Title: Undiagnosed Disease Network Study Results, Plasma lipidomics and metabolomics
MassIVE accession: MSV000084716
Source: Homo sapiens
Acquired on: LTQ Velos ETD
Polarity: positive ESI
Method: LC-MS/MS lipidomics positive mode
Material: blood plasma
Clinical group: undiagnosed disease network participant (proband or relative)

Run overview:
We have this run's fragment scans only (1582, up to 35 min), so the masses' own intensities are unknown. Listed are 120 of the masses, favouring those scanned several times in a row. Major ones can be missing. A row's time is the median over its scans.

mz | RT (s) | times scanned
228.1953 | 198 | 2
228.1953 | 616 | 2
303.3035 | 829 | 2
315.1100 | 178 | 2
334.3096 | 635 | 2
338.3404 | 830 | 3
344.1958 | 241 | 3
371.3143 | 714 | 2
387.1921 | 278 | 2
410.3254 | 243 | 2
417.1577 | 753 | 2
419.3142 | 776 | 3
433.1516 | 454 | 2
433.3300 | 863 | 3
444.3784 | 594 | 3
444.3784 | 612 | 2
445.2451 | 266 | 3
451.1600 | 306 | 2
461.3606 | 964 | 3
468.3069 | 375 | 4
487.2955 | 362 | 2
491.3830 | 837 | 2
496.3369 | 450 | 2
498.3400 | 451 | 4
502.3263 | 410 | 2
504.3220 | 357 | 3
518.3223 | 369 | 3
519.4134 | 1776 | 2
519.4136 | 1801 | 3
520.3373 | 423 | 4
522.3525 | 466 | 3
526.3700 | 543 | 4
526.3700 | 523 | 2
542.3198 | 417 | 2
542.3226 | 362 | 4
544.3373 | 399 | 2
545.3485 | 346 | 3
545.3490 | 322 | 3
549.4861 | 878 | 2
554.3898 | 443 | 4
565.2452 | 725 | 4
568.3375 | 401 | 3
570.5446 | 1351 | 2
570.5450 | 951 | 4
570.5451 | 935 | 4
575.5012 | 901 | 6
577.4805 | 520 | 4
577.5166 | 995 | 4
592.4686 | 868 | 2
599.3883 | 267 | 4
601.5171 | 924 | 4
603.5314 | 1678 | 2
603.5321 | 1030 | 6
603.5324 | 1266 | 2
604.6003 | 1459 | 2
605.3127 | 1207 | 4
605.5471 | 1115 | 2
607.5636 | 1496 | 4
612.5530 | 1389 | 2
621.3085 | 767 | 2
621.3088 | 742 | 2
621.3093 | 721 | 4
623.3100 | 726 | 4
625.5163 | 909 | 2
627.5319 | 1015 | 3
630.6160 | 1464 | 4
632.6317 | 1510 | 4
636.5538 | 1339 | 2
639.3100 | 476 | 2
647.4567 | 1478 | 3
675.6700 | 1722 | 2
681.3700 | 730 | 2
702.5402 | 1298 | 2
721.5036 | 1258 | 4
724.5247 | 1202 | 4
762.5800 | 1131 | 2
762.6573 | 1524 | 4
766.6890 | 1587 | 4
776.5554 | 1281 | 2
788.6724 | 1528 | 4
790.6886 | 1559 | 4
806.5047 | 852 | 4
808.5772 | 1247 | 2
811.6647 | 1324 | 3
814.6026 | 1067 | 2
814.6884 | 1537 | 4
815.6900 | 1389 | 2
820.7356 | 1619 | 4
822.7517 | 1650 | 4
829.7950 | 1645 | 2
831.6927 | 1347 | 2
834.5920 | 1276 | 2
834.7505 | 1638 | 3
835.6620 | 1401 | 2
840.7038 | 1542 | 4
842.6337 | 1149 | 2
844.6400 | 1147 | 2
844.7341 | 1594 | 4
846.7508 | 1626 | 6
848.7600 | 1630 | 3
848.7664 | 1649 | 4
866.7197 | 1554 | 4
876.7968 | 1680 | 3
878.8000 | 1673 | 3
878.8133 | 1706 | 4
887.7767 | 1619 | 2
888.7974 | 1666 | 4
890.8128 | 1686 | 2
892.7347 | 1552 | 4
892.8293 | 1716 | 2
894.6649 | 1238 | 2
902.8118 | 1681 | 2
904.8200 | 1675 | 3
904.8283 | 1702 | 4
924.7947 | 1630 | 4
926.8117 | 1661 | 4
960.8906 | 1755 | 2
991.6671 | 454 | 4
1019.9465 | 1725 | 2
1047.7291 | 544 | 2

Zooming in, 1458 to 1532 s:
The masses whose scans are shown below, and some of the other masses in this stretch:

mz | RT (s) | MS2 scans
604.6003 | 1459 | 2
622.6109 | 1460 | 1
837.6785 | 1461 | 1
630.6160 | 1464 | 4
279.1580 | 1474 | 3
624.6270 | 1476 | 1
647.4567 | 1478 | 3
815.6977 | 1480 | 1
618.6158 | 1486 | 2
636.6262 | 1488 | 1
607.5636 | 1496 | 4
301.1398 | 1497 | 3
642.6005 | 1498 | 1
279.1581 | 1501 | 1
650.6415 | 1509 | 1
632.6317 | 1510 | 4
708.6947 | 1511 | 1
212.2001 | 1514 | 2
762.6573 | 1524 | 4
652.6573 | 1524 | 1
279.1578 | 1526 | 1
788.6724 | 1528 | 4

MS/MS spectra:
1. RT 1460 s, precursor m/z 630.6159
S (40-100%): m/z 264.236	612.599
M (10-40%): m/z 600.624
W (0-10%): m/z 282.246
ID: Best ion formula, uncertain: C42H80NO2+. This scan alone may not settle the call.

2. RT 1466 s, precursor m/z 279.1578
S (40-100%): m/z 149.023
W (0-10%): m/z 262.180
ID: Ion C16H23O4+, likely [M+H]+ of C16H22O4; structure open. Class: Benzene and substituted derivatives.
Peak formulas, by exact mass:
  149.023: C8H5O3+

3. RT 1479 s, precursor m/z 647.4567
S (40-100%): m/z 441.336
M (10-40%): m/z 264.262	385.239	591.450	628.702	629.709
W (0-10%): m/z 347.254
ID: Composition C42H64O3P+; not identified further. This scan alone may not settle the call.

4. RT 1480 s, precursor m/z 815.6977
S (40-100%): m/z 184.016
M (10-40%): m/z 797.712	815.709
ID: Probably SM 42:1;O2, C47H95N2O6P, as [M+H]+.
Peak formulas, by exact mass:
  184.016: C7H7NO3P+

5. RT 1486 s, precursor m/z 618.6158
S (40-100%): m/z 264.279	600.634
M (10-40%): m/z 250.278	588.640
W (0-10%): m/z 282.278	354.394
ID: Composition C41H80NO2+; not identified further. This scan alone may not settle the call. Some main peaks are unassigned, so the spectrum may be mixed.

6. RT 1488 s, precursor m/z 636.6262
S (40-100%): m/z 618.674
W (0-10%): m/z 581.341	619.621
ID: Best ion formula, uncertain: C41H82NO3+. This scan alone may not settle the call. Some main peaks are unassigned, so the spectrum may be mixed.

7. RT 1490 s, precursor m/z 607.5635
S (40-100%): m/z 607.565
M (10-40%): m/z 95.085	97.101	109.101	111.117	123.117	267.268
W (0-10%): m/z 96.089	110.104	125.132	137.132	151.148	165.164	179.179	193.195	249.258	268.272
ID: Composition C39H75O4+; not identified further.
Peak formulas, by exact mass:
  95.085: C7H11+
  97.101: C7H13+
  109.101: C8H13+
  111.117: C8H15+
  123.117: C9H15+
  125.132: C9H17+
  137.132: C10H17+
  151.148: C11H19+
  165.164: C12H21+
  179.179: C13H23+
  193.195: C14H25+
  249.258: C18H33+
  267.268: C18H35O+
  607.565: C39H75O4+ precursor

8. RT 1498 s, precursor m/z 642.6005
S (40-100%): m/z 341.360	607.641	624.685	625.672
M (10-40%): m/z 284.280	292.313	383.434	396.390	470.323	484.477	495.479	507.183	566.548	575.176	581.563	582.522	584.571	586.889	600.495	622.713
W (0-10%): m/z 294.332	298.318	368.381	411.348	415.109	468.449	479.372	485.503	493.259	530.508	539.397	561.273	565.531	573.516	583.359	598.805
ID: Best ion formula, uncertain: C39H80NO5+.

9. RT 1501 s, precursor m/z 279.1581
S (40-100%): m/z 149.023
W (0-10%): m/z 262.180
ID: Ion C16H23O4+, likely [M+H]+ of C16H22O4; structure open. Class: Benzene and substituted derivatives.
Peak formulas, by exact mass:
  149.023: C8H5O3+

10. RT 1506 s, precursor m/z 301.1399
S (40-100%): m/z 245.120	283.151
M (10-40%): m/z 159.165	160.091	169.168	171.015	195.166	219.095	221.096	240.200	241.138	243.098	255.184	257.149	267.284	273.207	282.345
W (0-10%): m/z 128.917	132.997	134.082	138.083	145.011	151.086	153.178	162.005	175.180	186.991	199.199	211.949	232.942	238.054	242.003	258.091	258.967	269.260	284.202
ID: Best ion formula, uncertain: C16H22NaO4+. This scan alone may not settle the call.

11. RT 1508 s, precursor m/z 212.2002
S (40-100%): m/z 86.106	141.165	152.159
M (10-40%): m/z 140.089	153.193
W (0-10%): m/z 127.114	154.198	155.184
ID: Best ion formula, uncertain: C13H26NO+. This scan alone may not settle the call. Some main peaks are unassigned, so the spectrum may be mixed.

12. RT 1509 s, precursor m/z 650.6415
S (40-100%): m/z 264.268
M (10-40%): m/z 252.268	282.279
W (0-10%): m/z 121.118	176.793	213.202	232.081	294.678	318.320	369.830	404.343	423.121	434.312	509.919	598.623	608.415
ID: Level 3: Cer 18:1;O2/24:0 | C42H83NO3 | [M+H]+.
Peak formulas, by exact mass:
  252.268: C17H34N+
  264.268: C18H34N+
  282.279: C18H36NO+

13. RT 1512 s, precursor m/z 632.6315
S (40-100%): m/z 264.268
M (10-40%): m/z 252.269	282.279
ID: Cer 18:1;O2/24:0, C42H83NO3, [M+H-H2O]+; ceramide by its class-specific fragments. Double-bond positions are not determined.
Peak formulas, by exact mass:
  252.269: C17H34N+
  264.268: C18H34N+
  282.279: C18H36NO+

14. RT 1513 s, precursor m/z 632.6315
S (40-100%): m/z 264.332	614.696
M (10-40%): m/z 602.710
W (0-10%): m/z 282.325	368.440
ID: Likely inorganic or metal-containing ion.

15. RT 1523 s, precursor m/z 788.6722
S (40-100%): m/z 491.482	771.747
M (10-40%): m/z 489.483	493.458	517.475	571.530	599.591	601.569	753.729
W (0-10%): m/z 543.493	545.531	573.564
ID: Best ion formula, uncertain: C49H90NO6+.

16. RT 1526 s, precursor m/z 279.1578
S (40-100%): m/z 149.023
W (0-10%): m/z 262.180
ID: Ion C16H23O4+, likely [M+H]+ of C16H22O4; structure open.
Peak formulas, by exact mass:
  149.023: C8H5O3+

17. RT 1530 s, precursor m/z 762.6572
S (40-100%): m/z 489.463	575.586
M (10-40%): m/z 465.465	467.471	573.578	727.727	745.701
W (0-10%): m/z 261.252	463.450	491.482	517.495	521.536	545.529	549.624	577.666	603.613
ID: Composition C47H88NO6+; not identified further. This scan alone may not settle the call.

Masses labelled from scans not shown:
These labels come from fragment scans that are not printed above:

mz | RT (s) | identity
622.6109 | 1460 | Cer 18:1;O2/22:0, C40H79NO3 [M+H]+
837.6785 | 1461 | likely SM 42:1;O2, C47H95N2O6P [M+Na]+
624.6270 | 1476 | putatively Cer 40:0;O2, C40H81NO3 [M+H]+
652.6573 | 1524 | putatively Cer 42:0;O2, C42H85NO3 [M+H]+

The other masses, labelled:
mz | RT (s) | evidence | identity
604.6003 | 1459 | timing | probably [M+H-H2O]+ of the molecule that gives 622.6109 (Cer 18:1;O2/22:0)
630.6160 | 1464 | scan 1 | tentatively C42H80NO2+
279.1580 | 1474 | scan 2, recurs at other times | probably C16H22O4 [M+H]+ (perhaps background, or a peak's tail)
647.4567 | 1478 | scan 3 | probably C42H64O3P+
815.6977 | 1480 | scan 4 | likely SM 42:1;O2, C47H95N2O6P [M+H]+
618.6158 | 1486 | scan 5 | probably C41H80NO2+ (the spectrum may be mixed)
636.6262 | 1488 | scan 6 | tentatively C41H82NO3+ (the spectrum may be mixed)
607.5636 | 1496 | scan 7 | C39H75O4+
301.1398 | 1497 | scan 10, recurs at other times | tentatively C16H22NaO4+ (perhaps background, or a peak's tail)
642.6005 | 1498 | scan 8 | tentatively C39H80NO5+
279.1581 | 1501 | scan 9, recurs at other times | probably C16H22O4 [M+H]+ (perhaps background, or a peak's tail)
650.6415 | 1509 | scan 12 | Cer 18:1;O2/24:0, C42H83NO3 [M+H]+
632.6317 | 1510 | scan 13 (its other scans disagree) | Cer 18:1;O2/24:0, C42H83NO3 [M+H-H2O]+
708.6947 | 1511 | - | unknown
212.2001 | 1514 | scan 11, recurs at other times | tentatively C13H26NO+ (the spectrum may be mixed) (perhaps background, or a peak's tail)
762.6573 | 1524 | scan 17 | probably C47H88NO6+
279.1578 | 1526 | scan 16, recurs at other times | probably C16H22O4 [M+H]+ (perhaps background, or a peak's tail)
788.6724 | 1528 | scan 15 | tentatively C49H90NO6+

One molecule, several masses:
- At 1460 s, 2 masses probably come from one molecule, Cer 18:1;O2/22:0 (C40H79NO3): 622.6109 [M+H]+ and 604.6003 [M+H-H2O]+.